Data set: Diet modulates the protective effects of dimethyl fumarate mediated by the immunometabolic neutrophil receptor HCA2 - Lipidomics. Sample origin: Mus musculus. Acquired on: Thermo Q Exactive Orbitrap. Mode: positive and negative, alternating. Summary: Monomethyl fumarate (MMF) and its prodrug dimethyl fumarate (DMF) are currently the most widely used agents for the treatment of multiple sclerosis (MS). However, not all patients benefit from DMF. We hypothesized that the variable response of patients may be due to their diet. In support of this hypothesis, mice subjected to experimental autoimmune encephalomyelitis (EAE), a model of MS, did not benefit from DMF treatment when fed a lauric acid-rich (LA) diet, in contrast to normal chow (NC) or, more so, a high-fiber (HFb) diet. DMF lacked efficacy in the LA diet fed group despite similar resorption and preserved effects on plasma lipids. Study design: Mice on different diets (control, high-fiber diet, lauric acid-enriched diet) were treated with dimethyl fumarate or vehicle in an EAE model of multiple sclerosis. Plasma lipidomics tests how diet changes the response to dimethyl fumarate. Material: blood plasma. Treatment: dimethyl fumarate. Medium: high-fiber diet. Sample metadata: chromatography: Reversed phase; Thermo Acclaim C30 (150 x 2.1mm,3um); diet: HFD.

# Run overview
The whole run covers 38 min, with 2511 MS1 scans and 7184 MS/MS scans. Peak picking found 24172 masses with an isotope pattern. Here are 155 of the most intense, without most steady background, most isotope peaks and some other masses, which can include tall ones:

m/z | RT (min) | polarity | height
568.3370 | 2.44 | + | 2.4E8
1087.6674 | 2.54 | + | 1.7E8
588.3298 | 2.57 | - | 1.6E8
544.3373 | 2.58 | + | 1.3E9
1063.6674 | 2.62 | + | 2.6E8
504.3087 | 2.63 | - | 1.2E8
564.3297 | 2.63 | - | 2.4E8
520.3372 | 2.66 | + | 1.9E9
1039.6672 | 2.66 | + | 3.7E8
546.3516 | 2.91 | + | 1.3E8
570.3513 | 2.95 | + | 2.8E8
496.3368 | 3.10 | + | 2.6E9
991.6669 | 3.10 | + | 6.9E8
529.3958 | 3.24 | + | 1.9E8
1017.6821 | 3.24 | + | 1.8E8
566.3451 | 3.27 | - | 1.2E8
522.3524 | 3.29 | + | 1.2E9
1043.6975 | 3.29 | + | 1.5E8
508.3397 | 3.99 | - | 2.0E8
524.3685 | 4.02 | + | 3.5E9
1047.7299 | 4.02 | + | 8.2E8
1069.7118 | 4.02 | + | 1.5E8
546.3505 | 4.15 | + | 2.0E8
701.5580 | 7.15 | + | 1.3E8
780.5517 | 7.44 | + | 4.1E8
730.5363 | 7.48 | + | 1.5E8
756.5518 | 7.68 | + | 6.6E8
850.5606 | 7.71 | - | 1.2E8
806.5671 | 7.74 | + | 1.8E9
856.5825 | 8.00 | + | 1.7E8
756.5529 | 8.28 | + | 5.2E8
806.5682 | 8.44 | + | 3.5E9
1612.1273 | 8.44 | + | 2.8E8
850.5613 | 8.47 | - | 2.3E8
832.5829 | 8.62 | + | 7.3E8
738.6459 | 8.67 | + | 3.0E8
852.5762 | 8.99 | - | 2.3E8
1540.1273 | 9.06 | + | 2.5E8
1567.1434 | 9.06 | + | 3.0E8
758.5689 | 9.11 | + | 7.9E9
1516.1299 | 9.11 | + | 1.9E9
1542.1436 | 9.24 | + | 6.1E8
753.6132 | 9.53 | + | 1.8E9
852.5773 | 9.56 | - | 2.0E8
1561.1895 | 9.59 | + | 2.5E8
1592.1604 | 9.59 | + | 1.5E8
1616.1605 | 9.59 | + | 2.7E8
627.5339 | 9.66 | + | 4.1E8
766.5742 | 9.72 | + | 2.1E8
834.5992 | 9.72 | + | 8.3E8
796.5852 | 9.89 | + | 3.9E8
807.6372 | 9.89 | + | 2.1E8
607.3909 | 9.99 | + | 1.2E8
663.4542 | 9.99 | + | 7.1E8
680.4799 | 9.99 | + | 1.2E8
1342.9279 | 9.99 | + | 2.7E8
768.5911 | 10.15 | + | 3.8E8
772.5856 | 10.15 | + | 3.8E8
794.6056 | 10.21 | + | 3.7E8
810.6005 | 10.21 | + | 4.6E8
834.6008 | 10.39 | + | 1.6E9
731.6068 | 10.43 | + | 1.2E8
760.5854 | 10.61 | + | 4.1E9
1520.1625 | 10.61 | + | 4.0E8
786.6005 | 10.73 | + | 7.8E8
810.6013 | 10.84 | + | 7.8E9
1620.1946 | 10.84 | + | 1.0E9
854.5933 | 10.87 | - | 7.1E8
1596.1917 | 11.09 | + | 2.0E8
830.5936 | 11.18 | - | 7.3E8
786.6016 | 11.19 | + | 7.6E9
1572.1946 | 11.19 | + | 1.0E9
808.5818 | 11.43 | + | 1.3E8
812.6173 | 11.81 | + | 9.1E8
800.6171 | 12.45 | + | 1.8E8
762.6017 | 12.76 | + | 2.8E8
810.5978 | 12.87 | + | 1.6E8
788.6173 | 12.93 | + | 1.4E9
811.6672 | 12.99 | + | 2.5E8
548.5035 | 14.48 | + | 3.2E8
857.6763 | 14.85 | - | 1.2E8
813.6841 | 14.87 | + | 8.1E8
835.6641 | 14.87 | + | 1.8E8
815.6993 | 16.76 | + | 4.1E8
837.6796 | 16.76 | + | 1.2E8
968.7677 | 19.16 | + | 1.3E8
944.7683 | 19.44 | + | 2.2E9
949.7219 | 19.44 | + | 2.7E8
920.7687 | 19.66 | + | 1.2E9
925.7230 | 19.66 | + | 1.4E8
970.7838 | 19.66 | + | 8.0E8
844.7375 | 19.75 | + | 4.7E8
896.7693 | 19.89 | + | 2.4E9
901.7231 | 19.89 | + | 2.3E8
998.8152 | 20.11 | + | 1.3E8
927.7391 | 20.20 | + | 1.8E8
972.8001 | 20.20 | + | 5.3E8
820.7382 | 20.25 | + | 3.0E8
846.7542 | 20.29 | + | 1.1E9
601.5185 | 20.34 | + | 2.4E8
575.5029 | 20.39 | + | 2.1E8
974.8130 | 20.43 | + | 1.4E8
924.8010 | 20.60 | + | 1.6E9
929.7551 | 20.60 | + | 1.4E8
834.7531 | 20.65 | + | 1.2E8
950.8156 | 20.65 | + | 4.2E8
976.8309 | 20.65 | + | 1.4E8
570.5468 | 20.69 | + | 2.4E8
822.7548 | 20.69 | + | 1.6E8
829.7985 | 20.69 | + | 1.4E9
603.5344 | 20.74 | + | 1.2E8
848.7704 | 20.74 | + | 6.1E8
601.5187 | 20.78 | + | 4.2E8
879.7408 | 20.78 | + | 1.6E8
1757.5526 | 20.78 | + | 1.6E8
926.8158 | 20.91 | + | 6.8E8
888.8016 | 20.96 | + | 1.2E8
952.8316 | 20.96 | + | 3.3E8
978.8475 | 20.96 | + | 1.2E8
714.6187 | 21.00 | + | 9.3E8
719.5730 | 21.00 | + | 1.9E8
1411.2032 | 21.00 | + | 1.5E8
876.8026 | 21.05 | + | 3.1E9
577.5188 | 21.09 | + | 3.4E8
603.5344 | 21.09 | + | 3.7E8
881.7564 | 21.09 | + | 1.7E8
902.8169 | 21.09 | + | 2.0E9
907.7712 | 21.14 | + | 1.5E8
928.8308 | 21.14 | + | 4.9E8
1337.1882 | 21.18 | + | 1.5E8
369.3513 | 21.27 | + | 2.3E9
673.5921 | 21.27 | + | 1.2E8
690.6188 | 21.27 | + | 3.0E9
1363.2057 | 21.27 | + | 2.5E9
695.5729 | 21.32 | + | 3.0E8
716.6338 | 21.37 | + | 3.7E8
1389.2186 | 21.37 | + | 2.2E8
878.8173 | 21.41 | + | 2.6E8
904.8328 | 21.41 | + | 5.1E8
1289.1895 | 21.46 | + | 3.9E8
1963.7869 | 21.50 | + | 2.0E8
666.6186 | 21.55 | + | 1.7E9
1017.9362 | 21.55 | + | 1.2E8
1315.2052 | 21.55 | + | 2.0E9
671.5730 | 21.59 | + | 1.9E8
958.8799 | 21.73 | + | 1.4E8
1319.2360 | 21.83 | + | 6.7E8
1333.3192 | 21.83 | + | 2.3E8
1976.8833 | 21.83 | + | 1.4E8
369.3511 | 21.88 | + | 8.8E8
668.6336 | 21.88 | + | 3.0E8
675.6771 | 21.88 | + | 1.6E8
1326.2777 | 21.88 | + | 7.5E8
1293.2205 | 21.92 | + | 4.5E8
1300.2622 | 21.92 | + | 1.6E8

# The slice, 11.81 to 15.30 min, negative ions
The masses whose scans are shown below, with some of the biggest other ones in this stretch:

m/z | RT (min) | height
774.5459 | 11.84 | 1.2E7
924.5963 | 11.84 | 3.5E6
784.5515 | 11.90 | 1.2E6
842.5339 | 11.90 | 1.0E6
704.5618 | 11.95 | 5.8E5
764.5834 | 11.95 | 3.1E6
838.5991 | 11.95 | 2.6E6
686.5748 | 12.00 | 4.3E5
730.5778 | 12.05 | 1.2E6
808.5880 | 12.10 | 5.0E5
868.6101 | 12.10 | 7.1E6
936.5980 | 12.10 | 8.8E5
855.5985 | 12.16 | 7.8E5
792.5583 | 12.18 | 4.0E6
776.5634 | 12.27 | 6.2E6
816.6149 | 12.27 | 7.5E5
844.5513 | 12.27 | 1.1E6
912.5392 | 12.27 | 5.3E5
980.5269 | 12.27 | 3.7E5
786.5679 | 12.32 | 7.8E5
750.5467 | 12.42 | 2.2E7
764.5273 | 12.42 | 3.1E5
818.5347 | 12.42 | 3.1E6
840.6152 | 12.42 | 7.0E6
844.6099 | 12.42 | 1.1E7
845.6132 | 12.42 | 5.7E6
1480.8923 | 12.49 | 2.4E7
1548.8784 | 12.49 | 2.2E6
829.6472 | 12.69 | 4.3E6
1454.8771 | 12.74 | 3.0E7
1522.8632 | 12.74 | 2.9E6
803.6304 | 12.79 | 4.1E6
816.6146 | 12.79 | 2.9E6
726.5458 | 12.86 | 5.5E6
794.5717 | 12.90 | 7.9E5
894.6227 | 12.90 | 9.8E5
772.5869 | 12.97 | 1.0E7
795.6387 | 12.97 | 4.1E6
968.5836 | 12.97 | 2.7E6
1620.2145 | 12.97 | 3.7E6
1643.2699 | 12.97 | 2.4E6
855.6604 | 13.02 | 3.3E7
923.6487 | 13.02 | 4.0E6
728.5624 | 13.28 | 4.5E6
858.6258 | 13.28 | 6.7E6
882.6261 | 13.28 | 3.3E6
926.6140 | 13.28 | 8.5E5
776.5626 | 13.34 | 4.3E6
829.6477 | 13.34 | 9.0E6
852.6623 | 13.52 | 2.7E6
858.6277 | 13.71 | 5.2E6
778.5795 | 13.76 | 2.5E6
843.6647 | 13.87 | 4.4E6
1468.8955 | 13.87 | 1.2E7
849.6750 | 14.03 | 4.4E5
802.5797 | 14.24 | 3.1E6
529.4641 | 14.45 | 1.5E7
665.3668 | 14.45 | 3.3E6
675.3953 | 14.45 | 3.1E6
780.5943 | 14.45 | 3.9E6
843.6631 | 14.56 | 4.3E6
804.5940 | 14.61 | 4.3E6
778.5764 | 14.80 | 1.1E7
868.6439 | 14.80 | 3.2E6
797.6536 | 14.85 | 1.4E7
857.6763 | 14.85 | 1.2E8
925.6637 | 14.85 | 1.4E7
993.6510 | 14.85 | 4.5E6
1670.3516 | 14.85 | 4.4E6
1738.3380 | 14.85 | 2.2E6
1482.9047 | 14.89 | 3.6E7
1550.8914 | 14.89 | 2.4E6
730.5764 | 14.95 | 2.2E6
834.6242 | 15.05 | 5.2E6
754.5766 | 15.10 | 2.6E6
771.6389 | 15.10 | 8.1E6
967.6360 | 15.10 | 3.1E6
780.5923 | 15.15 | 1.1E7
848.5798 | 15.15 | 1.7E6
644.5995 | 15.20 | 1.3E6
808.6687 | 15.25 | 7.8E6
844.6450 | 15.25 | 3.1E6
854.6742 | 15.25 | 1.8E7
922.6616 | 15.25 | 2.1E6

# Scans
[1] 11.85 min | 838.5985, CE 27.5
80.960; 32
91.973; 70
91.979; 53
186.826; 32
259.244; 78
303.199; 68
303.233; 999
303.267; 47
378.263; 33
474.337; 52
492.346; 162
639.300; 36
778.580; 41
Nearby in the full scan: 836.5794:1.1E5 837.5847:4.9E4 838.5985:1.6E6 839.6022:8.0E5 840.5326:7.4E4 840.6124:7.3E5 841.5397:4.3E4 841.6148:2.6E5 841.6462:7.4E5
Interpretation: C47H85NO9P-; most likely C46H84NO7P as [M+HCOO]-. No structure assigned. Class: Glycerophospholipids.
Peaks:
- 259.244 = C19H31-
- 303.199 = C19H27O3-
- 303.233 = C20H31O2-
- 474.337 = C25H49NO5P-
- 492.346 = C25H51NO6P-
- 778.580 = C45H81NO7P-

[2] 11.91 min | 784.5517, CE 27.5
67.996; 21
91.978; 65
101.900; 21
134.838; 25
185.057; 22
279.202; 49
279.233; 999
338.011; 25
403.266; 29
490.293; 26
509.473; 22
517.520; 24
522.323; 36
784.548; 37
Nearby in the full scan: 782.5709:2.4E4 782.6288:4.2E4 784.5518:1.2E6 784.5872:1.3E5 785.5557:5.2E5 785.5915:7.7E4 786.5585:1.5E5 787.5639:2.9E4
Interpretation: C43H79NO9P-; most likely C43H80NO9P as [M-H]-. No structure assigned. Class: Glycerophospholipids.
Peaks:
- 279.233 = C18H31O2-
- 784.548 = precursor
Structure candidates for C43H80NO9P [M-H]-, most likely first:
- CCCCCC=CCC=CCCCCCCCC(=O)OC(COC(C)=O)COP(=O)(O)OCCNC(=O)CCCCCCCCCCCCCCCCC, p=5%
- CCCCCC=CCC=CCCCCCCCC(=O)OCC(COP(=O)(O)OCCNC(=O)CCCCCCCCC)OC(=O)CCCCCCCCC, p=3%
- CCCCCC=CCC=CCCCCCCCC(=O)OCC(COP(=O)(O)OCCNC(=O)CCCCC)OC(=O)CCCCCCCCCCCCC, p=3%
- none of these, p=89%

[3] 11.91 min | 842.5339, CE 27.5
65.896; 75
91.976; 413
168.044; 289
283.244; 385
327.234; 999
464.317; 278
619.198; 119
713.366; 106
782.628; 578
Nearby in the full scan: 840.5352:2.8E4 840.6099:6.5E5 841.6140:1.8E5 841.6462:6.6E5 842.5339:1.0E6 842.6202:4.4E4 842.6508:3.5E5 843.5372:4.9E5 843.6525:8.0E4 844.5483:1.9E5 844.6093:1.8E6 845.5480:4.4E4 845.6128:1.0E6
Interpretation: Probably PE O-40:7, C45H78NO7P, as [M-H+HCOONa]-. This ion alone may not settle the call.
Peaks:
- 283.244 = C21H31-

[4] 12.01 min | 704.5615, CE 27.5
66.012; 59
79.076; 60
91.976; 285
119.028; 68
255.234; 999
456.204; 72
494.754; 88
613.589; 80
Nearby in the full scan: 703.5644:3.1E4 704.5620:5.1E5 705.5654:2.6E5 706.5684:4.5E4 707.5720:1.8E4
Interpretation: Tentatively the lipid PE O-34:0 (C39H80NO7P, [M-H]-).
Peaks:
- 255.234 = C16H31O2-

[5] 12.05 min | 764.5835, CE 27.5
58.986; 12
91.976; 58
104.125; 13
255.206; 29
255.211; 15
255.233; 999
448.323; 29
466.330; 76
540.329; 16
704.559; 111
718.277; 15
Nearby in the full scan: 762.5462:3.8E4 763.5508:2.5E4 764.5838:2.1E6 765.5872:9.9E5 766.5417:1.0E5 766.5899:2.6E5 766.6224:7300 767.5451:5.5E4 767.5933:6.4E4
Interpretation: C41H83NO9P-; most likely C40H82NO7P as [M+HCOO]-. No structure assigned. Class: Glycerophospholipids.
Peaks:
- 255.233 = C16H31O2-
- 466.330 = C23H49NO6P-
- 704.559 = C39H79NO7P-

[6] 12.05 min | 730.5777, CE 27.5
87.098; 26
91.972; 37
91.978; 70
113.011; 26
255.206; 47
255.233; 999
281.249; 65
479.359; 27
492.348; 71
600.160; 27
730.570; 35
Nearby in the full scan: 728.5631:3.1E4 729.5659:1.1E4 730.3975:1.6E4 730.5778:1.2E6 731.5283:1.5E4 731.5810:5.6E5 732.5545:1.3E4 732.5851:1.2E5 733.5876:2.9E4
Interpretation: C41H81NO7P-; most likely C41H82NO7P as [M-H]-. No structure assigned. Class: Glycerophospholipids.
Peaks:
- 255.233 = C16H31O2-
- 281.249 = C18H33O2-
- 492.348 = C25H51NO6P-
- 730.570 = precursor

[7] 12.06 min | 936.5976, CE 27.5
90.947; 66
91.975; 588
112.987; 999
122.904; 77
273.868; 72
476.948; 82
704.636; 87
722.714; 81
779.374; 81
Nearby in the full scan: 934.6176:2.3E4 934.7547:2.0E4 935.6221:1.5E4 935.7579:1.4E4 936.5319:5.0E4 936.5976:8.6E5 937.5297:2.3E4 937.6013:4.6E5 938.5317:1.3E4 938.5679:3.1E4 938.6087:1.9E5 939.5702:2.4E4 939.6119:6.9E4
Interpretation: Ion formula C49H88NNaO12P-; adduct and structure open. This ion alone may not settle the call.

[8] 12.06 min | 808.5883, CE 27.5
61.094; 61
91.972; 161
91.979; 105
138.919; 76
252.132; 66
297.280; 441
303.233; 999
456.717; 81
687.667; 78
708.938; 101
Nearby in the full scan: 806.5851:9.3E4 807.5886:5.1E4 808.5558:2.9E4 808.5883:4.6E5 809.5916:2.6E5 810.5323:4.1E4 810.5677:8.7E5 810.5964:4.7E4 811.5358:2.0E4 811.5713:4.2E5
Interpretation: Ion formula C46H83NO8P-; adduct and structure open. This ion alone may not settle the call.
Peaks:
- 297.280 = C19H37O2-
- 303.233 = C20H31O2-

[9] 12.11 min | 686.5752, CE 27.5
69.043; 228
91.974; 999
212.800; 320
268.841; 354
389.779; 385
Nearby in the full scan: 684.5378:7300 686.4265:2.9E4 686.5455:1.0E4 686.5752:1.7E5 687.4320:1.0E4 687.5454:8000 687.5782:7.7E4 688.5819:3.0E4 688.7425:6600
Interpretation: Likely inorganic or metal-containing ion.

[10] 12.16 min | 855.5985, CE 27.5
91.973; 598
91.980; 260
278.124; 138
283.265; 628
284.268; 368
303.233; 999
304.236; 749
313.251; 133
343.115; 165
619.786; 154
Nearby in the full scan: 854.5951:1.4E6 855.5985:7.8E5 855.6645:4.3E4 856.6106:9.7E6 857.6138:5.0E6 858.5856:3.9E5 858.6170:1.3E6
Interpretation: Tentative composition C47H85NO10P-. What was isolated is the M+1 isotope of that ion.

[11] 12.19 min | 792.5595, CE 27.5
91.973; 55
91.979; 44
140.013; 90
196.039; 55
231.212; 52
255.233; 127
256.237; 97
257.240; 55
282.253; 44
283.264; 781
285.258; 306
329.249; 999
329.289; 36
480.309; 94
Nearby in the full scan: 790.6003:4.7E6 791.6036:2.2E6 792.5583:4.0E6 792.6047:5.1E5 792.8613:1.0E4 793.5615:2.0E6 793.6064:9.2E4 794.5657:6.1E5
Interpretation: C45H79NO8P-; most likely C45H80NO8P as [M-H]-. No structure assigned. Class: Glycerophospholipids.
Peaks:
- 140.013 = C2H7NO4P-
- 196.039 = C5H11NO5P-
- 231.212 = C17H27-
- 255.233 = C16H31O2-
- 283.264 = C18H35O2-
- 285.258 = C21H33-
- 329.249 = C22H33O2-
- 480.309 = C23H47NO7P-

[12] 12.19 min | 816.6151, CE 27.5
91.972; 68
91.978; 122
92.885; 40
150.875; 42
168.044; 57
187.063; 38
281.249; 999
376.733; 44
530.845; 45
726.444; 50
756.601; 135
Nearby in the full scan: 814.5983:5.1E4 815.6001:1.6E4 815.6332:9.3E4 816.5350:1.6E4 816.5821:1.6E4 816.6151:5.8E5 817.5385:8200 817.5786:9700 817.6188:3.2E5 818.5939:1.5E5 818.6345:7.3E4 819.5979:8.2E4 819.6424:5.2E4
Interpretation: C45H87NO9P-; most likely C44H86NO7P as [M+HCOO]-. No structure assigned. Class: Glycerophospholipids. This scan alone may not settle the call.
Peaks:
- 168.044 = C4H11NO4P-
- 281.249 = C18H33O2-

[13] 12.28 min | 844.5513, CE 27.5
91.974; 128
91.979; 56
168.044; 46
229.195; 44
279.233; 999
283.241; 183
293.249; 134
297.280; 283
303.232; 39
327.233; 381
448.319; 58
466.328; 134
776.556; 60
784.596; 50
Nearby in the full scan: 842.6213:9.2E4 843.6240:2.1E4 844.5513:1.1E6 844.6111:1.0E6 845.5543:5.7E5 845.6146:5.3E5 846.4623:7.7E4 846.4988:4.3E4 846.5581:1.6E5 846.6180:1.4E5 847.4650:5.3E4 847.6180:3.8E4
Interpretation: Tentatively the lipid PE O-40:6 (C45H80NO7P, [M-H+HCOONa]-). This ion alone may not settle the call.
Peaks:
- 297.280 = C19H37O2-

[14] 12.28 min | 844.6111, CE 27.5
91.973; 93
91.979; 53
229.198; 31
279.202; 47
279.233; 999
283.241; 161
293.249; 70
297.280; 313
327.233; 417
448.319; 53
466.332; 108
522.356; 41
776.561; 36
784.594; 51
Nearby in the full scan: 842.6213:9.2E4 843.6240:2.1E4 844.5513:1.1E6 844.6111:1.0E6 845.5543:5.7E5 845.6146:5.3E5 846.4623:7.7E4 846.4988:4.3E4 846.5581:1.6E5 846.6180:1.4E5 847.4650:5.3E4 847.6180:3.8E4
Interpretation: C46H87NO10P-; most likely C45H86NO8P as [M+HCOO]-. No structure assigned. Class: Glycerophospholipids. This scan alone may not settle the call. The spectrum may be mixed.
Peaks:
- 279.233 = C18H31O2-
- 293.249 = C19H33O2-
- 297.280 = C19H37O2-
- 448.319 = C23H47NO5P-
- 466.332 = C23H49NO6P-
- 522.356 = C26H53NO7P-

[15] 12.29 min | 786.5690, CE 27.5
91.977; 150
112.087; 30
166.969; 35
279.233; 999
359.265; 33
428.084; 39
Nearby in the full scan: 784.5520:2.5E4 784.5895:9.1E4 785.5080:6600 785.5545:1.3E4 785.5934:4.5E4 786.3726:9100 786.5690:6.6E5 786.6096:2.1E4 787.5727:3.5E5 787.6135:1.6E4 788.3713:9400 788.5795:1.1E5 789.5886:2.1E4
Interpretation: Tentatively the lipid PC O-34:3 (C42H80NO7P, [M+HCOO]-). This scan alone may not settle the call.
Peaks:
- 279.233 = C18H31O2-

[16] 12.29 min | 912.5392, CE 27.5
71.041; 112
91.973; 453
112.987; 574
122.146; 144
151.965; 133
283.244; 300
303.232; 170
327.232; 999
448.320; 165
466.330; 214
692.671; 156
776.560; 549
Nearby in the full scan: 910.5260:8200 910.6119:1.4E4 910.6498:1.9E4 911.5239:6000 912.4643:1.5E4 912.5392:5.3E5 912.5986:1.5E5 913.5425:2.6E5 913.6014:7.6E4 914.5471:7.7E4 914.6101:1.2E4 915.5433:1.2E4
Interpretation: Probably PC 42:11;O, C50H78NO9P, as [M+HCOO]-.
Peaks:
- 112.987 = C4HO4-
- 283.244 = C21H31-
- 303.232 = C20H31O2-
- 448.320 = C23H47NO5P-
- 466.330 = C23H49NO6P-

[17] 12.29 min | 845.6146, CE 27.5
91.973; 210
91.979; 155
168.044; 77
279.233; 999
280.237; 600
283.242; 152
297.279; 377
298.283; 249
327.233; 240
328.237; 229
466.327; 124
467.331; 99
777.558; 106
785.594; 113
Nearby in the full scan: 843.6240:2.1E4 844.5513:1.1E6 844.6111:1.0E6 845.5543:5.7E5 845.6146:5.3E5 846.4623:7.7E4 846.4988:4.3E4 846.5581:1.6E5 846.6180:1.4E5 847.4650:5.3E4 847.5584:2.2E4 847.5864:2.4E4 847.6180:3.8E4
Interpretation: Tentative composition C46H87NO10P-. The spectrum may be mixed.

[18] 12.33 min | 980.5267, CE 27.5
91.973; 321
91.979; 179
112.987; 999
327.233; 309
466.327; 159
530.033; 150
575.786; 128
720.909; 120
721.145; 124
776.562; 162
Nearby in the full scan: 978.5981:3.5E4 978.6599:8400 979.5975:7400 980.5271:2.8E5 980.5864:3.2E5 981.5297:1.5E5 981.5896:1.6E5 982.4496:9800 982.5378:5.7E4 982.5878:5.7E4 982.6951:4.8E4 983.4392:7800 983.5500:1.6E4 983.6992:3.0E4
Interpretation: Elutes with scan 16, and together they fit one molecule, C50H78NO9P, as [M+HCOO]- there and [M+HCOO+HCOONa]- here. The ion is then C52H80NNaO13P-.
Peaks:
- 112.987 = C2H2NaO4-
- 776.562 = C50H75NNaO4-

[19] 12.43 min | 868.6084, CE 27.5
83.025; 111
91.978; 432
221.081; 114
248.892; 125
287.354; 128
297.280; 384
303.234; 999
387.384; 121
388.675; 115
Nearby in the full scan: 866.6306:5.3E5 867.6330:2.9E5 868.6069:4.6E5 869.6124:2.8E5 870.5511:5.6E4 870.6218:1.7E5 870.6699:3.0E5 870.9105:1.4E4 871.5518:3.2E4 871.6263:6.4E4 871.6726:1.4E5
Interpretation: Tentative composition C48H87NO10P-. This ion alone may not settle the call.
Peaks:
- 297.280 = C19H37O2-
- 303.234 = C20H31O2-
- 387.384 = C24H51O3-

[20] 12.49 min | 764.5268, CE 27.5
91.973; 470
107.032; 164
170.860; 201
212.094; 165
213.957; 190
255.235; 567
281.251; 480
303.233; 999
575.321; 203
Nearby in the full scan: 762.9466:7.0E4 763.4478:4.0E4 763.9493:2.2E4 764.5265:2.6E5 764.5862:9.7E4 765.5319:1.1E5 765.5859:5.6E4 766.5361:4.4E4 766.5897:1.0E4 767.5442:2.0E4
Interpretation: C43H75NO8P-; most likely C43H76NO8P as [M-H]-. No structure assigned. Class: Glycerophospholipids.
Peaks:
- 212.094 = C10H14NO4-
- 255.235 = C16H31O2-
- 281.251 = C18H33O2-
- 303.233 = C20H31O2-

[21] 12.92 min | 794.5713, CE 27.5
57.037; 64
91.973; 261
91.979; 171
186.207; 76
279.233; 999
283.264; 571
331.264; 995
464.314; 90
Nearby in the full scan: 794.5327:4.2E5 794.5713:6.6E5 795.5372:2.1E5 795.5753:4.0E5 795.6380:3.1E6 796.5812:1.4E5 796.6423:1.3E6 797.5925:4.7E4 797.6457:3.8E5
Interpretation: C45H81NO8P-; most likely C45H82NO8P as [M-H]-. No structure assigned. Class: Glycerophospholipids.
Peaks:
- 279.233 = C18H31O2-
- 283.264 = C18H35O2-
- 331.264 = C22H35O2-
- 464.314 = C23H47NO6P-

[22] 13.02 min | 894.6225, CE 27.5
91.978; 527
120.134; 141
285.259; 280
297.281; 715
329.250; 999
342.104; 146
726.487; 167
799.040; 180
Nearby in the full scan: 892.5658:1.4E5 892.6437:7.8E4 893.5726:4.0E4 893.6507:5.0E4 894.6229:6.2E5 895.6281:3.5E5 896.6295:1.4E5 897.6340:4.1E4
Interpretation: Ion formula C50H89NO10P-; adduct and structure open. Class: Glycerophospholipids.
Peaks:
- 285.259 = C21H33-
- 297.281 = C19H37O2-
- 329.250 = C22H33O2-
- 726.487 = C40H71O9P-•

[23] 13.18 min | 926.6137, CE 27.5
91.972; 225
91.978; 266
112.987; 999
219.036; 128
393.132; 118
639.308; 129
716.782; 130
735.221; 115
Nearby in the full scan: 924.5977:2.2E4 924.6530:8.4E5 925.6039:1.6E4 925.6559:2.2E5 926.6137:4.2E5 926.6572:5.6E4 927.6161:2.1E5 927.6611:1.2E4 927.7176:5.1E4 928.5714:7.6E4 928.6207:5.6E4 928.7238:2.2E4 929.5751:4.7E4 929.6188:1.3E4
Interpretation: Ion formula C48H90NNaO12P-; adduct and structure open. This ion alone may not settle the call.

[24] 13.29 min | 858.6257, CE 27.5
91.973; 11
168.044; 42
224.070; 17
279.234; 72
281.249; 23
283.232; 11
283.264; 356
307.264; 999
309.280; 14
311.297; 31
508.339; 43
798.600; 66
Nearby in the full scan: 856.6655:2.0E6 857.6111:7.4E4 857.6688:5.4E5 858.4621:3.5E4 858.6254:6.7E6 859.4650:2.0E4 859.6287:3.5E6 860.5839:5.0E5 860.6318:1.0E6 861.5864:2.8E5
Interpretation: PC 18:0_20:2, C46H88NO8P, [M+HCOO]-; phosphatidylcholine by its class-specific fragments.
Peaks:
- 168.044 = C4H11NO4P-
- 279.234 = C18H31O2-
- 283.264 = C18H35O2-
- 307.264 = C20H35O2-
- 508.339 = C25H51NO7P-
- 798.600 = C45H85NO8P-

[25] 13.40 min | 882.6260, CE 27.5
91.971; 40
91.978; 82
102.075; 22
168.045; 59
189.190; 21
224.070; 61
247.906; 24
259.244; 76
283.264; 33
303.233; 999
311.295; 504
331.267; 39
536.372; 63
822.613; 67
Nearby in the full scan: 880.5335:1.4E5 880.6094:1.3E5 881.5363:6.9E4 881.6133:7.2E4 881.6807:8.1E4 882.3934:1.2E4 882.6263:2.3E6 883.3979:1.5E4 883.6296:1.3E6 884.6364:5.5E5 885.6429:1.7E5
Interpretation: PC 20:0_20:4, C48H88NO8P, [M+HCOO]-; phosphatidylcholine by its class-specific fragments. Double-bond positions are not determined.
Peaks:
- 168.045 = C4H11NO4P-
- 224.070 = C7H15NO5P-
- 259.244 = C19H31-
- 303.233 = C20H31O2-
- 311.295 = C20H39O2-
- 536.372 = C27H55NO7P-

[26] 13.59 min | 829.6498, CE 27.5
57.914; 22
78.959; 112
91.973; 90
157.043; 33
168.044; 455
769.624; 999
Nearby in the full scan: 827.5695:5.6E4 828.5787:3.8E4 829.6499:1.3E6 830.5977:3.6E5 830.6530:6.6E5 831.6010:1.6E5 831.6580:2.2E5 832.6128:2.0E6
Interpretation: Lipid SM 40:2;O2 (C45H89N2O6P, [M+HCOO]-); chains and positions are not fixed.
Peaks:
- 78.959 = O3P-
- 168.044 = C4H11NO4P-
- 769.624 = C44H86N2O6P-

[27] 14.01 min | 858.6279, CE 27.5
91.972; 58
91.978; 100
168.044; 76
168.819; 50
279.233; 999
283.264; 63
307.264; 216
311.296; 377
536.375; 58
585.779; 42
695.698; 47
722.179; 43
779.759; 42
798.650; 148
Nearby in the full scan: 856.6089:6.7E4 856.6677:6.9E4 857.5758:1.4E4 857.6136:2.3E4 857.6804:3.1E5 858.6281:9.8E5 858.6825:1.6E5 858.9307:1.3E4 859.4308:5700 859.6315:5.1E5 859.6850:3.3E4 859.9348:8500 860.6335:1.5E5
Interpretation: C47H89NO10P-; most likely C46H88NO8P as [M+HCOO]-. No structure assigned. Class: Glycerophospholipids.
Peaks:
- 168.044 = C4H11NO4P-
- 279.233 = C18H31O2-
- 283.264 = C18H35O2-
- 307.264 = C20H35O2-
- 311.296 = C20H39O2-
- 536.375 = C27H55NO7P-

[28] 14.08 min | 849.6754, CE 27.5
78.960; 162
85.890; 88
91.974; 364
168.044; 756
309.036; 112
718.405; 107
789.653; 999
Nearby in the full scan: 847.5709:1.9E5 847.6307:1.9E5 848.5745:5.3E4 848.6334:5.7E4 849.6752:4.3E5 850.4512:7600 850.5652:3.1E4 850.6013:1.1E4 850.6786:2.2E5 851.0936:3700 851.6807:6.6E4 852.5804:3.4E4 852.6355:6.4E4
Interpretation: Lipid SM 40:0;O3 (C45H93N2O7P, [M+HCOO]-); chains and positions are not fixed.
Peaks:
- 78.960 = O3P-
- 168.044 = C4H11NO4P-
- 789.653 = C44H90N2O7P-

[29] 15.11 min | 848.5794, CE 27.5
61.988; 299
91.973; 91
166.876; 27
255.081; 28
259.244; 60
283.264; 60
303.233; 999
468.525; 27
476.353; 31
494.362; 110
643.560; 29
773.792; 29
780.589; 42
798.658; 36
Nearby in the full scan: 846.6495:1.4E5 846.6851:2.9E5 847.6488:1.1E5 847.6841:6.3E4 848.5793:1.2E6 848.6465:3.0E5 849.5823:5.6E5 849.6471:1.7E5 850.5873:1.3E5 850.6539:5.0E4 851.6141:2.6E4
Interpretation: Ion formula C46H84NNaO9P-; adduct and structure open. Class: Glycerophospholipids. This ion alone may not settle the call.
Peaks:
- 283.264 = C18H35O2-

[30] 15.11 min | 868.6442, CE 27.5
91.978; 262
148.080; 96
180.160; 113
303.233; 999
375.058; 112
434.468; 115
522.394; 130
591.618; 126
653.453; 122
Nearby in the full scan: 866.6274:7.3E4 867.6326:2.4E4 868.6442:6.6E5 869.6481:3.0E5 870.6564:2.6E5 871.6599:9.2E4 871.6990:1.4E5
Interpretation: Ion formula C49H91NO9P-; adduct and structure open. Class: Glycerophospholipids.
Peaks:
- 303.233 = C20H31O2-
- 522.394 = C27H57NO6P-

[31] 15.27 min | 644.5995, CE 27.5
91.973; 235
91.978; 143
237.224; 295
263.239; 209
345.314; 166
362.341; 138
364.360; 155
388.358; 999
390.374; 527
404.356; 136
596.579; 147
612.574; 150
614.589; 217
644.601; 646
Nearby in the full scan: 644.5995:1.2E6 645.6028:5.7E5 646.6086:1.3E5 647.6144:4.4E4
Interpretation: Ion formula C42H78NO3-; adduct and structure open. Class: Sphingolipids.
Peaks:
- 237.224 = C16H29O-
- 263.239 = C18H31O-
- 362.341 = C24H44NO-
- 364.360 = C24H46NO-
- 388.358 = C26H46NO-
- 390.374 = C26H48NO-
- 404.356 = C26H46NO2-
- 596.579 = C41H74NO-
- 612.574 = C41H74NO2-
- 614.589 = C41H76NO2-
- 644.601 = precursor

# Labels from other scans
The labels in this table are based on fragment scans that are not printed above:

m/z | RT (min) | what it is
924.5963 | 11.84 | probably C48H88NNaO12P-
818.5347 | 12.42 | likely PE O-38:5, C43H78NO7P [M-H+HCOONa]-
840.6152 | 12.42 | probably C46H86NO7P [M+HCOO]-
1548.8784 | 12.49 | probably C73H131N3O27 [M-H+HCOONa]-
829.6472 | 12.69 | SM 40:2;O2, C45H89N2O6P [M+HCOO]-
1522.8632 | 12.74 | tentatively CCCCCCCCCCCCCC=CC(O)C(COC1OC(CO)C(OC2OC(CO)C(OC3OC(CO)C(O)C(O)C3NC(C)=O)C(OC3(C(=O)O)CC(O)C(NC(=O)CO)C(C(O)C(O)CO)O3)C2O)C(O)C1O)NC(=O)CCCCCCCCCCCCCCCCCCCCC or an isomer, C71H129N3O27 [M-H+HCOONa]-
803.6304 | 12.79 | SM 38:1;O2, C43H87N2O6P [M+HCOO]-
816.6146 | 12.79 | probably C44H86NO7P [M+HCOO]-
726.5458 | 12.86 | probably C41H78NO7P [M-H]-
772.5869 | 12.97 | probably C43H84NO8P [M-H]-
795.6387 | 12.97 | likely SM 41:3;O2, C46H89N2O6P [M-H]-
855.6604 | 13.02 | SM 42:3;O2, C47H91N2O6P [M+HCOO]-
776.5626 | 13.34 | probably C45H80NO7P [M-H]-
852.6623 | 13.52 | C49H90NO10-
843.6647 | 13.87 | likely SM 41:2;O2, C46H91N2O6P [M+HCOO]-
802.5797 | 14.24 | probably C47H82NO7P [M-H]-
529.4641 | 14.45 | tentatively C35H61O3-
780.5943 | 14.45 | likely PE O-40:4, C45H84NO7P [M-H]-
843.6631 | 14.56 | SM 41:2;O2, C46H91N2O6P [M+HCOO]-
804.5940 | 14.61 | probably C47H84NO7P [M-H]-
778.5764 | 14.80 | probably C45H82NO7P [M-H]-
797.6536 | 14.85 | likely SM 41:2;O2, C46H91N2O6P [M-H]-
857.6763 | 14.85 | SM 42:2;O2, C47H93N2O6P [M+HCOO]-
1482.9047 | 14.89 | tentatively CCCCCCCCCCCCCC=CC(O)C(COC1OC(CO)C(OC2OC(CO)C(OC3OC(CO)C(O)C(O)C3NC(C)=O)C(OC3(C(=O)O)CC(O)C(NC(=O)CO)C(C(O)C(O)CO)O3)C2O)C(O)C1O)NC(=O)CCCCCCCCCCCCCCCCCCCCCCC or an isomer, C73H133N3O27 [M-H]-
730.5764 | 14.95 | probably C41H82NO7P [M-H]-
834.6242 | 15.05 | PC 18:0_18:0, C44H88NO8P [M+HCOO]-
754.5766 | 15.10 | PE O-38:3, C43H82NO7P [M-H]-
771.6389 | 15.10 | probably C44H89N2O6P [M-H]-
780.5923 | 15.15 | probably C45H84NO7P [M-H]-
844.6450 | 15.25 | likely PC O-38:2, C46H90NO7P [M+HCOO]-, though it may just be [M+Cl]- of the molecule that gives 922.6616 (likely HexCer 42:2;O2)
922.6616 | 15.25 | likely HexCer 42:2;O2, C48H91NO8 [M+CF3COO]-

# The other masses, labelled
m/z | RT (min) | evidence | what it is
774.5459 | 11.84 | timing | probably [M-H]- of the molecule that gives 842.5339 (likely PE O-40:7)
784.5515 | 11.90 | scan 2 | probably C43H80NO9P [M-H]-
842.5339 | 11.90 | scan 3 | likely PE O-40:7, C45H78NO7P [M-H+HCOONa]-
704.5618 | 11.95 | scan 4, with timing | tentatively PE O-34:0, C39H80NO7P [M-H]-, though it may just be an in-source fragment of the molecule that gives 764.5834 (C40H82NO7P)
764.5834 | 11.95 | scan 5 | probably C40H82NO7P [M+HCOO]-
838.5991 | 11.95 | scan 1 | probably C46H84NO7P [M+HCOO]-
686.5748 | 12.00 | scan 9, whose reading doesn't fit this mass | unknown
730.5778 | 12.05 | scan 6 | probably C41H82NO7P [M-H]-
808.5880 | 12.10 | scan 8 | probably C46H83NO8P-
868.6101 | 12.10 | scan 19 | tentatively C48H87NO10P-
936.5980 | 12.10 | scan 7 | probably C49H88NNaO12P-
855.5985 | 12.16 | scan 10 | perhaps an isotope peak of C47H85NO10P-
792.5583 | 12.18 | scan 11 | probably C45H80NO8P [M-H]-
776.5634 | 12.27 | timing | probably [M-H]- of the molecule that gives 844.5513 (tentatively PE O-40:6)
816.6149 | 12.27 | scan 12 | probably C44H86NO7P [M+HCOO]-
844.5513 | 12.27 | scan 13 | tentatively PE O-40:6, C45H80NO7P [M-H+HCOONa]-
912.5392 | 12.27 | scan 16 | likely PC 42:11;O, C50H78NO9P [M+HCOO]-
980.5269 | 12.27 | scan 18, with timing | probably [M+HCOO+HCOONa]- of the molecule that gives 912.5392 (likely PC 42:11;O)
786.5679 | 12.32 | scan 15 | tentatively PC O-34:3, C42H80NO7P [M+HCOO]-
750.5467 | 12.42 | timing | probably [M-H]- of the molecule that gives 818.5347 (likely PE O-38:5)
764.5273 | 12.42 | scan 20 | probably C43H76NO8P [M-H]-
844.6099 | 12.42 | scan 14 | probably C45H86NO8P [M+HCOO]- (the spectrum may be mixed)
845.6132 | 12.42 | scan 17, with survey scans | probably an isotope peak of 844.6099
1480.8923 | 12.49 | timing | probably [M-H]- of the molecule that gives 1548.8784 (C73H131N3O27)
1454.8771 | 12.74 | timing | probably [M-H]- of the molecule that gives 1522.8632 (C71H129N3O27)
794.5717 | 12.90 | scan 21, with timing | probably C45H82NO8P [M-H]-, though it may just be [M+Na-2H]- of the molecule that gives 772.5869 (C43H84NO8P)
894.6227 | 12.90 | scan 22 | C50H89NO10P-
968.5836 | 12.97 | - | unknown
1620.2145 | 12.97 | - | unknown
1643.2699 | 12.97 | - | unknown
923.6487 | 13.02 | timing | probably [M+HCOO+HCOONa]- of the molecule that gives 855.6604 (SM 42:3;O2)
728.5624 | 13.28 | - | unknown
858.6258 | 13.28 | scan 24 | PC 18:0_20:2, C46H88NO8P [M+HCOO]-
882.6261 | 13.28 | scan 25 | PC 20:0_20:4, C48H88NO8P [M+HCOO]-
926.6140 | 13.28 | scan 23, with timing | probably [M+HCOO+HCOONa]- of the molecule that gives 858.6258 (PC 18:0_20:2)
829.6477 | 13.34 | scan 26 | SM 40:2;O2, C45H89N2O6P [M+HCOO]-
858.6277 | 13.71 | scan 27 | probably C46H88NO8P [M+HCOO]-
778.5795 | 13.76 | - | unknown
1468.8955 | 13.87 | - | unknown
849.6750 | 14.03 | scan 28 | SM 40:0;O3, C45H93N2O7P [M+HCOO]-
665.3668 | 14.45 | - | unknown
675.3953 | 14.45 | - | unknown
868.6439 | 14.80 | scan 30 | C49H91NO9P-
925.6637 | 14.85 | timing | probably [M+HCOO+HCOONa]- of the molecule that gives 857.6763 (SM 42:2;O2)
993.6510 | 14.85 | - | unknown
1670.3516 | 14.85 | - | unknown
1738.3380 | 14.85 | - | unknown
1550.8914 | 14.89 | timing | probably [M-H+HCOONa]- of the molecule that gives 1482.9047 (C73H133N3O27)
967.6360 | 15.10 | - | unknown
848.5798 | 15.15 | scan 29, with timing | probably [M-H+HCOONa]- of the molecule that gives 780.5923 (C45H84NO7P)
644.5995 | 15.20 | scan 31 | C42H78NO3-
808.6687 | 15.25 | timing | probably [M-H]- of the molecule that gives 922.6616 (likely HexCer 42:2;O2)
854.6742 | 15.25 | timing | probably [M+HCOO]- of the molecule that gives 922.6616 (likely HexCer 42:2;O2)

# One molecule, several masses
- At 11.90 min, 2 masses probably come from one molecule, likely PE O-40:7 (C45H78NO7P): 842.5339 [M-H+HCOONa]- and 774.5459 [M-H]-.
- At 12.27 min, 2 masses probably come from one molecule, likely PC 42:11;O (C50H78NO9P): 912.5392 [M+HCOO]- and 980.5269 [M+HCOO+HCOONa]-.
- At 12.27 min, 2 masses probably come from one molecule, tentatively PE O-40:6 (C45H80NO7P): 844.5513 [M-H+HCOONa]- and 776.5634 [M-H]-.
- At 12.42 min, 2 masses probably come from one molecule, likely PE O-38:5 (C43H78NO7P): 818.5347 [M-H+HCOONa]- and 750.5467 [M-H]-.
- At 12.49 min, 2 masses probably come from one molecule, C73H131N3O27: 1548.8784 [M-H+HCOONa]- and 1480.8923 [M-H]-.
- At 12.74 min, 2 masses probably come from one molecule, tentatively CCCCCCCCCCCCCC=CC(O)C(COC1OC(CO)C(OC2OC(CO)C(OC3OC(CO)C(O)C(O)C3NC(C)=O)C(OC3(C(=O)O)CC(O)C(NC(=O)CO)C(C(O)C(O)CO)O3)C2O)C(O)C1O)NC(=O)CCCCCCCCCCCCCCCCCCCCC or an isomer (C71H129N3O27): 1522.8632 [M-H+HCOONa]- and 1454.8771 [M-H]-.
- At 13.02 min, 2 masses probably come from one molecule, SM 42:3;O2 (C47H91N2O6P): 855.6604 [M+HCOO]- and 923.6487 [M+HCOO+HCOONa]-.
- At 13.28 min, 2 masses probably come from one molecule, PC 18:0_20:2 (C46H88NO8P): 858.6258 [M+HCOO]- and 926.6140 [M+HCOO+HCOONa]-.
- At 14.85 min, 2 masses probably come from one molecule, SM 42:2;O2 (C47H93N2O6P): 857.6763 [M+HCOO]- and 925.6637 [M+HCOO+HCOONa]-.
- At 14.89 min, 2 masses probably come from one molecule, tentatively CCCCCCCCCCCCCC=CC(O)C(COC1OC(CO)C(OC2OC(CO)C(OC3OC(CO)C(O)C(O)C3NC(C)=O)C(OC3(C(=O)O)CC(O)C(NC(=O)CO)C(C(O)C(O)CO)O3)C2O)C(O)C1O)NC(=O)CCCCCCCCCCCCCCCCCCCCCCC or an isomer (C73H133N3O27): 1482.9047 [M-H]- and 1550.8914 [M-H+HCOONa]-.
- At 15.15 min, 2 masses probably come from one molecule, C45H84NO7P: 780.5923 [M-H]- and 848.5798 [M-H+HCOONa]-.
- At 15.25 min, 3 masses probably come from one molecule, likely HexCer 42:2;O2 (C48H91NO8): 922.6616 [M+CF3COO]-, 808.6687 [M-H]- and 854.6742 [M+HCOO]-.